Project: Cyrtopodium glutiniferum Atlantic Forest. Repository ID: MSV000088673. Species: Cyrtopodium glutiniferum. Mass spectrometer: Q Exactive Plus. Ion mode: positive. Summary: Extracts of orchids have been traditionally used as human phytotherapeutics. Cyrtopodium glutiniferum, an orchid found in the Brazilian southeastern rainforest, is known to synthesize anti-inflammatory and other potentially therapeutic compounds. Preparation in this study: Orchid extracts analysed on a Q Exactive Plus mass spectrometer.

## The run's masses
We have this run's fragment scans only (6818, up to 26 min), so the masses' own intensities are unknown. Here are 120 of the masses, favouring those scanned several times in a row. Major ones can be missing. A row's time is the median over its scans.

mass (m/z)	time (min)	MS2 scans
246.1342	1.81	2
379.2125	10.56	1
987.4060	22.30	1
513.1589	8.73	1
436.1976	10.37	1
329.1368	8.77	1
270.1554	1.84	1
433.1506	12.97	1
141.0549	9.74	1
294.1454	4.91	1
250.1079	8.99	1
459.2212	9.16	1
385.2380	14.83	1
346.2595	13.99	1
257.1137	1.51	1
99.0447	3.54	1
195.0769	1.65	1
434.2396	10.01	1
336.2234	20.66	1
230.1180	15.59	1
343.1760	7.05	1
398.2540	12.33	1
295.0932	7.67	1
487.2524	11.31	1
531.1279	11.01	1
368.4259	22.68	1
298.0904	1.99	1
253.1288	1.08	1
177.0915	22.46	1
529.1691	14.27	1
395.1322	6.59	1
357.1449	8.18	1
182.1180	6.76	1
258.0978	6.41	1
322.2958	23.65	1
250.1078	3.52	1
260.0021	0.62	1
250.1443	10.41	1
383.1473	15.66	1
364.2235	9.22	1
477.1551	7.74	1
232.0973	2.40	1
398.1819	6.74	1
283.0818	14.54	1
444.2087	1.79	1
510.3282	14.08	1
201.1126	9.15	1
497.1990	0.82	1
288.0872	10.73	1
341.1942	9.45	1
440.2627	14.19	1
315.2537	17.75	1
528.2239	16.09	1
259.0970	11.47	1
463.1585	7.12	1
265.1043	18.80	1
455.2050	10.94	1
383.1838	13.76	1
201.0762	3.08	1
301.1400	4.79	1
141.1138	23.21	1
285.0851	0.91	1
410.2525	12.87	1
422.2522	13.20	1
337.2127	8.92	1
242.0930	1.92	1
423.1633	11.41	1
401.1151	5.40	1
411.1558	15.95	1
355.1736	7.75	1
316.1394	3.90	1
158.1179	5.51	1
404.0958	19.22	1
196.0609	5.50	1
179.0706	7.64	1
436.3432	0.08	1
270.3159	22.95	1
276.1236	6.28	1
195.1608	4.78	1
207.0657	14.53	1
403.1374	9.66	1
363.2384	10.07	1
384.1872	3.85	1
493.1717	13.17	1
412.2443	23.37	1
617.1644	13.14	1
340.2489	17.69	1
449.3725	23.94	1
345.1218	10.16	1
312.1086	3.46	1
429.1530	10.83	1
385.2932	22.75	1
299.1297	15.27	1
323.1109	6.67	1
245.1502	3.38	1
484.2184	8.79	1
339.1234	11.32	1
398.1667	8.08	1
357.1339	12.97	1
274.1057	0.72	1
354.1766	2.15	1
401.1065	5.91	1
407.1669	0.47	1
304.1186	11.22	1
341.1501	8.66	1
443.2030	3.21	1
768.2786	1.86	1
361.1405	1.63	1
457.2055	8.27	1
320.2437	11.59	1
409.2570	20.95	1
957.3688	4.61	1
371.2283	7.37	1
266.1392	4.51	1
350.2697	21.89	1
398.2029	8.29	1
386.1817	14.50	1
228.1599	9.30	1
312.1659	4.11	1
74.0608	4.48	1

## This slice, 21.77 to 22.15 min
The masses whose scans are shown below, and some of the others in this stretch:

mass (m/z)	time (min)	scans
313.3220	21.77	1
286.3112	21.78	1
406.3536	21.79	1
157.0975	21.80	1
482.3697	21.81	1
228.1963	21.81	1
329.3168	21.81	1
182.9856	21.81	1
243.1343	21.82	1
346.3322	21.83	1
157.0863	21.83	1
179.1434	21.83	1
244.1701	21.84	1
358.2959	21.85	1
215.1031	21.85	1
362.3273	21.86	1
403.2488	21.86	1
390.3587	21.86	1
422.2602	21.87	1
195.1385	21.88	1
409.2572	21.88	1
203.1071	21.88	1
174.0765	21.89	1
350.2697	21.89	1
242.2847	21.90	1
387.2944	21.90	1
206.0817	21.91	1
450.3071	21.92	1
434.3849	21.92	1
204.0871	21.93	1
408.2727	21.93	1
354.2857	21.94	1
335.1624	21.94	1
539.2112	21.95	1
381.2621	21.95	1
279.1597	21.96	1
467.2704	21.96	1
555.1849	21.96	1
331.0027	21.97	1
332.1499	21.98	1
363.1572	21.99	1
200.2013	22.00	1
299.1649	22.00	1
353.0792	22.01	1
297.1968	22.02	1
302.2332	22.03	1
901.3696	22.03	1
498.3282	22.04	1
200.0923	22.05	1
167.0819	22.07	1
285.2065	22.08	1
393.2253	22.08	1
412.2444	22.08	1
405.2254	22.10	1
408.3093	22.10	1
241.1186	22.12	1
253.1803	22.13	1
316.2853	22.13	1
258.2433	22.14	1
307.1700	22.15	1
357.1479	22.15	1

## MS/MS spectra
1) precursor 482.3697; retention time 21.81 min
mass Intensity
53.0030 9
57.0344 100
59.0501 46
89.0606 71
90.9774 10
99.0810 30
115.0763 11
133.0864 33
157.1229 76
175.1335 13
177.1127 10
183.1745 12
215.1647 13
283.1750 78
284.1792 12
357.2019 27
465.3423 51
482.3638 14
Likely formula C24H48O8 ([M+NH4]+, ion C24H52NO8+).
Assigned peaks:
  53.0030 = C3HO+
  57.0344 = C3H5O+
  59.0501 = C3H7O+
  89.0606 = C4H9O2+
  99.0810 = C6H11O+
  115.0763 = C6H11O2+
  133.0864 = C6H13O3+
  157.1229 = C9H17O2+
  175.1335 = C9H19O3+
  177.1127 = C8H17O4+
  183.1745 = C12H23O+
  215.1647 = C12H23O3+

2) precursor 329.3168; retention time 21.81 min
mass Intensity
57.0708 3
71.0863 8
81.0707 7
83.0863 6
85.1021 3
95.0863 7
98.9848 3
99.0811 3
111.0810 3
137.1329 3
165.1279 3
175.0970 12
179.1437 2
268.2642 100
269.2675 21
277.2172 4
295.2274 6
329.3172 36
Tentatively N,N-dimethyl-3-(tetradecanoylamino)propan-1-amine oxide, CCCCCCCCCCCCCC(=O)NCCC[N+](C)(C)[O-] or a related isomer (C19H40N2O2, [M+H]+).
Assigned peaks:
  71.0863 = C5H11+
  81.0707 = C6H9+
  83.0863 = C6H11+
  95.0863 = C7H11+
  268.2642 = C17H34NO+ (loss of C2H7NO)
  329.3172 = C19H41N2O2+ precursor

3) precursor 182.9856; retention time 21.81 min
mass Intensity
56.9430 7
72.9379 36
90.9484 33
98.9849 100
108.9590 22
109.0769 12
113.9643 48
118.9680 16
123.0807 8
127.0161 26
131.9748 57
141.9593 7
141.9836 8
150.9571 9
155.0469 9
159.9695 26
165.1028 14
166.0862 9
Likely inorganic or metal-containing ion.

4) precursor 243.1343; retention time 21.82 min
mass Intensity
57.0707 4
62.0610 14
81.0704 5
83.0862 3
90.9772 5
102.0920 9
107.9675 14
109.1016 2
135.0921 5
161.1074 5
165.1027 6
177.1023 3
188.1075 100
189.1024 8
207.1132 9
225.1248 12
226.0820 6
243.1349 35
Best ion formula, uncertain: C11H19N2O4+. Much of the strong signal is not assigned to this ion.

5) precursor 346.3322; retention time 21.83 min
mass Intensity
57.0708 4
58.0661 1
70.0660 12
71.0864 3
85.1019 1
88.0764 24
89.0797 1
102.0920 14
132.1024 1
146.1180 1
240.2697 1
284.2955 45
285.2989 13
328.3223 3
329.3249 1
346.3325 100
Tentatively 2-[2-(2-hydroxyethoxy)ethyl-tetradecylamino]ethanol, CCCCCCCCCCCCCCN(CCO)CCOCCO or a related isomer (C20H43NO3, [M+H]+).
Assigned peaks:
  57.0708 = C4H9+
  70.0660 = C4H8N+
  71.0864 = C5H11+
  88.0764 = C4H10NO+
  102.0920 = C5H12NO+
  284.2955 = C18H38NO+ (loss of C2H6O2)
  328.3223 = C20H42NO2+ (loss of H2O)
  346.3325 = C20H44NO3+ precursor

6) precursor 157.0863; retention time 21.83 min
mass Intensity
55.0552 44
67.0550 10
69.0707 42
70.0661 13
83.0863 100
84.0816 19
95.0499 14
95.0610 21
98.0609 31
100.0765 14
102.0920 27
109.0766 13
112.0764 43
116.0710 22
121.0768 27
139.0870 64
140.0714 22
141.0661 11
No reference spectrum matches. Formula: undetermined. Losses from the precursor: C2H2O3 to 83.0863. Fragments with one fitting formula: 116.0710 C5H10NO2+, 112.0764 C6H10NO+, 109.0766 C6H9N2+, 100.0765 C5H10NO+, 98.0609 C5H8NO+, 95.0610 C5H7N2+, 95.0499 C6H7O+, 84.0816 C5H10N+, 83.0863 C6H11+, 67.0550 C5H7+. Possible markers: 84.0816 (lysine or pipecolate immonium).

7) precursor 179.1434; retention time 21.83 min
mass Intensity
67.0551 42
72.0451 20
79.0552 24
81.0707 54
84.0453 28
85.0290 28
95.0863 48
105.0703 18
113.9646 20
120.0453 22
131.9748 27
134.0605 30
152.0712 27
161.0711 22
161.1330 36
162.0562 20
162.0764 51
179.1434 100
Composition C12H19O+; not identified further.

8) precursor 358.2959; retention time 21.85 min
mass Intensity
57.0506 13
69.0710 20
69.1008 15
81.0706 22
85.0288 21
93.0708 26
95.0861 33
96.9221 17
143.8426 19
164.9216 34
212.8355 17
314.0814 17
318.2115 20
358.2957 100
Best ion formula, uncertain: C20H40NO4+. A better scan would help confirm this.

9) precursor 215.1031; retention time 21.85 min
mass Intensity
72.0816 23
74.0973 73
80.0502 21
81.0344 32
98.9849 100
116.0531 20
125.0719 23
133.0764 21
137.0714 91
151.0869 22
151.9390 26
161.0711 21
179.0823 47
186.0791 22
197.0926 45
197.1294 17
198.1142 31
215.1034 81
Likely formula C9H14N2O4 ([M+H]+, ion C9H15N2O4+).
Assigned peaks:
  72.0816 = C4H10N+
  74.0973 = C4H12N+
  80.0502 = C5H6N+
  81.0344 = C5H5O+
  125.0719 = C6H9N2O+ (loss of C3H6O3)
  133.0764 = C8H9N2+
  137.0714 = C7H9N2O+ (loss of C2H6O3)
  151.0869 = C8H11N2O+ (loss of CH2O2 + H2O)
  161.0711 = C9H9N2O+ (loss of 3 H2O)
  179.0823 = C9H11N2O2+ (loss of 2 H2O)
  197.0926 = C9H13N2O3+ (loss of H2O)
  215.1034 = C9H15N2O4+ precursor
Chance of each structure for C9H14N2O4 [M+H]+:
  1-(5-methylpyrazin-2-yl)butane-1,2,3,4-tetrol, Cc1cnc(C(O)C(O)C(O)CO)cn1 5%
  1-(6-methylpyrazin-2-yl)butane-1,2,3,4-tetrol, Cc1cncc(C(O)C(O)C(O)CO)n1 5%
  other 90%

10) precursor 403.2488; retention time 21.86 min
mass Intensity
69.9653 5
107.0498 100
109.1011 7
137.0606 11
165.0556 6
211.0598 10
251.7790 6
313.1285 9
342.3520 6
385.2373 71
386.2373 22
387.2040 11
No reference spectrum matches. Formula: undetermined. Fragments with one fitting formula: 137.0606 C8H9O2+, 107.0498 C7H7O+.

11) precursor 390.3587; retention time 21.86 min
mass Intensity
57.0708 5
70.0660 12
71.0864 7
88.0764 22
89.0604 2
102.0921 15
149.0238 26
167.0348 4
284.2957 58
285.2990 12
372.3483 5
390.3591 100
Likely formula C22H47NO4 ([M+H]+, ion C22H48NO4+).
Assigned peaks:
  57.0708 = C4H9+
  70.0660 = C4H8N+
  71.0864 = C5H11+
  88.0764 = C4H10NO+
  102.0921 = C5H12NO+
  284.2957 = C18H38NO+
  372.3483 = C22H46NO3+ (loss of H2O)
  390.3591 = C22H48NO4+ precursor
Chance of each structure for C22H47NO4 [M+H]+:
  CCCCCCCCCCCCCCN(CCOCCO)CCOCCO 53%
  other 47%

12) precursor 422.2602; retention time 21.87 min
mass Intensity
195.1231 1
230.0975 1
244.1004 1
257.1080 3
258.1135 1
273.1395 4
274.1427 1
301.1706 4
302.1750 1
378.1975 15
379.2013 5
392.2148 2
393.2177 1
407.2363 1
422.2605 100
Likely formula C29H31N3 ([M+H]+, ion C29H32N3+). Likely class: Benzene and substituted derivatives.
Assigned peaks:
  230.0975 = C17H12N+
  257.1080 = C18H13N2+
  273.1395 = C19H17N2+
  301.1706 = C21H21N2+
  378.1975 = C26H24N3+ (loss of C3H8)
  392.2148 = C27H26N3+ (loss of C2H6)
  422.2605 = C29H32N3+ precursor
Chance of each structure:
  CCN=C1C=CC(=C(c2ccc(NCC)cc2)c2ccc(NCC)cc2)c2ccccc21 as [M+H]+ 45%
  victoria blue R, CCNc1ccc(C(=C2C=CC(=[N+](C)C)C=C2)c2ccc(N(C)C)cc2)c2ccccc12 as [M+H]+ 21%
  other 34%

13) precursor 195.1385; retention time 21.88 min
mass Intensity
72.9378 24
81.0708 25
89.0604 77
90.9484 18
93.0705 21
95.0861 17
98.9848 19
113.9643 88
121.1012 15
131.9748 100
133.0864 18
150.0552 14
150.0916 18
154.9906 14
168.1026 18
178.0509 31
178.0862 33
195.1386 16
Likely formula C12H18O2 ([M+H]+, ion C12H19O2+). Much of the strong signal is not assigned to this ion.

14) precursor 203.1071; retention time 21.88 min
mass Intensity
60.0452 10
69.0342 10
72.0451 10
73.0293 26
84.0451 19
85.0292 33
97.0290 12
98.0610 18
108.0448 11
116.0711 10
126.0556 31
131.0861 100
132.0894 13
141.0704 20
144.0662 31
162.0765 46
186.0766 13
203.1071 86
Best ion formula, uncertain: C13H15O2+. This spectrum alone may not be enough to confirm it.
Assigned peaks:
  69.0342 = C4H5O+
  73.0293 = C3H5O2+
  85.0292 = C4H5O2+
  97.0290 = C5H5O2+
  131.0861 = C10H11+ (loss of C3H4O2)
  141.0704 = C11H9+ (loss of C2H6O2)
  203.1071 = C13H15O2+ precursor

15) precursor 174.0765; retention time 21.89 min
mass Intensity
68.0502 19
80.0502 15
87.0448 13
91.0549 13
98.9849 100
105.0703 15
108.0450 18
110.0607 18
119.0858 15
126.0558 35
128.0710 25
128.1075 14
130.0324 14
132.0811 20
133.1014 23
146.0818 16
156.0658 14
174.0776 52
Best ion formula, uncertain: C7H12NO4+.

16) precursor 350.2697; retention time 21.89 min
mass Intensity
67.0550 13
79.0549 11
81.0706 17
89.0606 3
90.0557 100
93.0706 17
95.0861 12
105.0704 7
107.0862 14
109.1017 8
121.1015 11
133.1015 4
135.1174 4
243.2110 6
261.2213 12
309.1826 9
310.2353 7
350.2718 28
Tentatively the lipid FA 18:3 amide of alanine (C21H35NO3, [M+H]+).
Assigned peaks:
  67.0550 = C5H7+
  79.0549 = C6H7+
  81.0706 = C6H9+
  90.0557 = C3H8NO2+
  93.0706 = C7H9+
  95.0861 = C7H11+
  105.0704 = C8H9+
  107.0862 = C8H11+
  109.1017 = C8H13+
  121.1015 = C9H13+
  350.2718 = C21H36NO3+ precursor

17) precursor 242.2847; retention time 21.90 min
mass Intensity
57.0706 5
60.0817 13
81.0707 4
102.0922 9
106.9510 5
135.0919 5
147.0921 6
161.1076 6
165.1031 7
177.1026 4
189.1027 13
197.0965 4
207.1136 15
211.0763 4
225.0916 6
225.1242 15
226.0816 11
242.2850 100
Best ion formula, uncertain: C16H36N+.

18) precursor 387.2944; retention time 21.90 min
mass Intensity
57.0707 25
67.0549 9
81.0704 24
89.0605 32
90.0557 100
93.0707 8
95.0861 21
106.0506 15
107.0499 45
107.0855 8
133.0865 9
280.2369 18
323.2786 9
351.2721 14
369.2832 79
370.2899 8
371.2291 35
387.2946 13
Best ion formula, uncertain: C21H40NO5+. The selected precursor is its M+1 isotope peak.

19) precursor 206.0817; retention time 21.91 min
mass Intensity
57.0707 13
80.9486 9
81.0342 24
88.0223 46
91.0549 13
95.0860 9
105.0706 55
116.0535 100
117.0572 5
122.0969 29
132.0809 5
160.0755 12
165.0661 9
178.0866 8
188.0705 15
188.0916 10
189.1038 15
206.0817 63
Composition C11H12NO3+; not identified further.

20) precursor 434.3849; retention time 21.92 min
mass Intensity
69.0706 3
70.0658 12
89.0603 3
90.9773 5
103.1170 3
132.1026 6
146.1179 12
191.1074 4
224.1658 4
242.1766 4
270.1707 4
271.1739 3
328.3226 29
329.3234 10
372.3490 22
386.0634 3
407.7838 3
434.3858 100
Likely formula C24H51NO5 ([M+H]+, ion C24H52NO5+).
Assigned peaks:
  69.0706 = C5H9+
  70.0658 = C4H8N+
  132.1026 = C6H14NO2+
  146.1179 = C7H16NO2+
  224.1658 = C13H22NO2+
  328.3226 = C20H42NO2+
  372.3490 = C22H46NO3+ (loss of C2H6O2)
  434.3858 = C24H52NO5+ precursor
Chance of each structure for C24H51NO5 [M+H]+:
  CCCCCCCCCCCCCCN(CCOCCO)CCOCCOCCO (in silico) 22%
  other 78%

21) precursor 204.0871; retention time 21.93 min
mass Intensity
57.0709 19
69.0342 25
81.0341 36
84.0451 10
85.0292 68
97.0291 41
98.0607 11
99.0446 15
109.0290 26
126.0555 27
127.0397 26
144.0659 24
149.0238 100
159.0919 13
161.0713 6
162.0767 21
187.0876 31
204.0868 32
Composition C8H14NO5+; not identified further.
Assigned peaks:
  57.0709 = C4H9+
  69.0342 = C4H5O+
  81.0341 = C5H5O+
  84.0451 = C4H6NO+
  85.0292 = C4H5O2+
  97.0291 = C5H5O2+
  98.0607 = C5H8NO+
  99.0446 = C5H7O2+
  109.0290 = C6H5O2+
  126.0555 = C6H8NO2+ (loss of C2H6O3)
  127.0397 = C6H7O3+ (loss of C2H7NO2)
  144.0659 = C6H10NO3+ (loss of C2H4O2)
  162.0767 = C6H12NO4+ (loss of C2H2O)
  204.0868 = C8H14NO5+ precursor

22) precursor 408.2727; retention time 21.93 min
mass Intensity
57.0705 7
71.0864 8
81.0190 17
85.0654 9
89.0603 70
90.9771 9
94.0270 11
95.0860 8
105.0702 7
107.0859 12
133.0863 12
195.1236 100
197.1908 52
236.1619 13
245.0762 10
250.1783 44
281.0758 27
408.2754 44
Best ion formula, uncertain: C21H39NNaO5+. A better scan would help confirm this.
Assigned peaks:
  57.0705 = C4H9+
  71.0864 = C5H11+
  85.0654 = C5H9O+
  94.0270 = C3H5NNaO+
  95.0860 = C7H11+
  105.0702 = C8H9+
  107.0859 = C8H11+
  195.1236 = C8H19O5+
  197.1908 = C13H25O+
  250.1783 = C13H25NNaO2+
  408.2754 = C21H39NNaO5+ precursor

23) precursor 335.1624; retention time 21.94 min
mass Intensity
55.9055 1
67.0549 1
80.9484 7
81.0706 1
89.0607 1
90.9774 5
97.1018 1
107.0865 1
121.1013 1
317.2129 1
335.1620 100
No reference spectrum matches. Formula: undetermined. Fragments with one fitting formula: 107.0865 C8H11+, 97.1018 C7H13+, 81.0706 C6H9+, 67.0549 C5H7+.

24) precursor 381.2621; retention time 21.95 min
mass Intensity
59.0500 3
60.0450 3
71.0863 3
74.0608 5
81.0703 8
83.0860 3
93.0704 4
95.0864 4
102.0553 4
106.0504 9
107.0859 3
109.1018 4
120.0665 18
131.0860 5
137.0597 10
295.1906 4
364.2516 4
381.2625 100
Composition C20H38NaO5+; not identified further. This ion alone may not settle the call.
Assigned peaks:
  59.0500 = C3H7O+
  71.0863 = C5H11+
  81.0703 = C6H9+
  83.0860 = C6H11+
  93.0704 = C7H9+
  95.0864 = C7H11+
  107.0859 = C8H11+
  109.1018 = C8H13+
  131.0860 = C10H11+
  137.0597 = C8H9O2+
  381.2625 = C20H38NaO5+ precursor

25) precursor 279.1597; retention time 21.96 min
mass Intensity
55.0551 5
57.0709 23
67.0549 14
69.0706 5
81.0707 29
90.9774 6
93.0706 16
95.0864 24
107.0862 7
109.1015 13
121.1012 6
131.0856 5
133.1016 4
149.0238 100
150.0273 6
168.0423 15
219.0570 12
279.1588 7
Likely formula C16H22O4 ([M+H]+, ion C16H23O4+). Likely class: Benzene and substituted derivatives.
Assigned peaks:
  55.0551 = C4H7+
  57.0709 = C4H9+
  67.0549 = C5H7+
  69.0706 = C5H9+
  81.0707 = C6H9+
  93.0706 = C7H9+
  95.0864 = C7H11+
  107.0862 = C8H11+
  109.1015 = C8H13+
  121.1012 = C9H13+
  131.0856 = C10H11+
  133.1016 = C10H13+
  149.0238 = C8H5O3+
  168.0423 = C8H8O4+•
  279.1588 = C16H23O4+ precursor

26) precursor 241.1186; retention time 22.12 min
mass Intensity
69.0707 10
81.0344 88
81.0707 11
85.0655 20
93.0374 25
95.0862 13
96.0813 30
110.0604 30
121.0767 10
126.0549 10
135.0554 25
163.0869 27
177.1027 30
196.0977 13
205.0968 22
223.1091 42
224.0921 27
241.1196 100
Composition C11H17N2O4+; not identified further.
Assigned peaks:
  69.0707 = C5H9+
  81.0344 = C5H5O+
  81.0707 = C6H9+
  85.0655 = C5H9O+
  95.0862 = C7H11+
  96.0813 = C6H10N+
  110.0604 = C6H8NO+
  121.0767 = C7H9N2+
  126.0549 = C6H8NO2+
  135.0554 = C7H7N2O+
  163.0869 = C9H11N2O+ (loss of C2H6O3)
  177.1027 = C10H13N2O+ (loss of CH2O2 + H2O)
  196.0977 = C10H14NO3+ (loss of CH3NO)
  223.1091 = C11H15N2O3+ (loss of H2O)
  224.0921 = C11H14NO4+ (loss of NH3)
  241.1196 = C11H17N2O4+ precursor

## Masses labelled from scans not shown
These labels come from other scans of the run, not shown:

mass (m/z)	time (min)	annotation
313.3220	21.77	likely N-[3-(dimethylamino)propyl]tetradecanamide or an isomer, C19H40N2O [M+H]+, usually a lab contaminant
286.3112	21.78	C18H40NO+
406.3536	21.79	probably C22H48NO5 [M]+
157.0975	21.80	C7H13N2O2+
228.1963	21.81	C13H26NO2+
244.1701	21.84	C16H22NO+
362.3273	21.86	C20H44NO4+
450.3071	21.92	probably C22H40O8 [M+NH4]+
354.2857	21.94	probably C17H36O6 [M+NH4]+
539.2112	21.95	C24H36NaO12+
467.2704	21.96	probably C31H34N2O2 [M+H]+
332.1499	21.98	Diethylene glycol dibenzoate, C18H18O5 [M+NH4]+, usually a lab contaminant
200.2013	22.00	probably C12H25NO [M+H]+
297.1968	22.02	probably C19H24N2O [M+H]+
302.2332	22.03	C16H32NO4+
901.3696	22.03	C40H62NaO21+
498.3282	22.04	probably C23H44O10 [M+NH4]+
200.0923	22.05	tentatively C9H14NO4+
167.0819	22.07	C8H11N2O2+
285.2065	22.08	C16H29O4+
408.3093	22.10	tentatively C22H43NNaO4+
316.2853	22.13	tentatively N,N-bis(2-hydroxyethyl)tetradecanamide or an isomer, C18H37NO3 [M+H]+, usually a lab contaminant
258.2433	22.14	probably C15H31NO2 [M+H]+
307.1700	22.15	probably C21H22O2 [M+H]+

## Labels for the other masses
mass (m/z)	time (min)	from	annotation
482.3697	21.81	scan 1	probably C24H48O8 [M+NH4]+
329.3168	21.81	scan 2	tentatively N,N-dimethyl-3-(tetradecanoylamino)propan-1-amine oxide or an isomer, C19H40N2O2 [M+H]+, usually a lab contaminant
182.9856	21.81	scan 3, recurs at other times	probably an inorganic or metal-containing ion (perhaps background, or a peak's tail)
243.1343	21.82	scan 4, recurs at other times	tentatively C11H19N2O4+ (the spectrum may be mixed) (perhaps background, or a peak's tail)
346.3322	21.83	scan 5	tentatively 2-[2-(2-hydroxyethoxy)ethyl-tetradecylamino]ethanol or an isomer, C20H43NO3 [M+H]+, usually a lab contaminant
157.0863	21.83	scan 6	unknown
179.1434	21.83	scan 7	probably C12H19O+
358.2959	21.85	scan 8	tentatively C20H40NO4+
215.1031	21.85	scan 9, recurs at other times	probably C9H14N2O4 [M+H]+ (perhaps background, or a peak's tail)
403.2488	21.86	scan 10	unknown
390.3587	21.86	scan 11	probably C22H47NO4 [M+H]+
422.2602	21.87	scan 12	probably C29H31N3 [M+H]+
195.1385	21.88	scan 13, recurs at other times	probably C12H18O2 [M+H]+ (the spectrum may be mixed) (perhaps background, or a peak's tail)
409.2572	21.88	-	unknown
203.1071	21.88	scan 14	tentatively C13H15O2+
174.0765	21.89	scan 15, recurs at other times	tentatively C7H12NO4+ (perhaps background, or a peak's tail)
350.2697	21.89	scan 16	tentatively FA 18:3 amide of alanine, C21H35NO3 [M+H]+
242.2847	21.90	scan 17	tentatively C16H36N+
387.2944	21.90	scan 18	perhaps an isotope peak of C21H40NO5+
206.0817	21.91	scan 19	probably C11H12NO3+
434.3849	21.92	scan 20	probably C24H51NO5 [M+H]+
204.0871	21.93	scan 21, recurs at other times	C8H14NO5+ (perhaps background, or a peak's tail)
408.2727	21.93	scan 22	tentatively C21H39NNaO5+
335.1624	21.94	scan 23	unknown
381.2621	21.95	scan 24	probably C20H38NaO5+
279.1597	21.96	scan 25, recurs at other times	probably C16H22O4 [M+H]+ (perhaps background, or a peak's tail)
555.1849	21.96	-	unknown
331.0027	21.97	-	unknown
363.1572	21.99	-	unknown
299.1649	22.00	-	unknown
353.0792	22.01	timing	probably [M+K]+ of the molecule that gives 332.1499 (Diethylene glycol dibenzoate), usually a lab contaminant
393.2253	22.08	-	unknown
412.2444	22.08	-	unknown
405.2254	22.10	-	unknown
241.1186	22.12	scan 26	C11H17N2O4+
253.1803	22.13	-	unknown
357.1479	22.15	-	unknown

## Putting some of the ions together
- At 21.98 min, 2 masses probably come from one molecule, Diethylene glycol dibenzoate (C18H18O5), usually a lab contaminant: 332.1499 [M+NH4]+ and 353.0792 [M+K]+.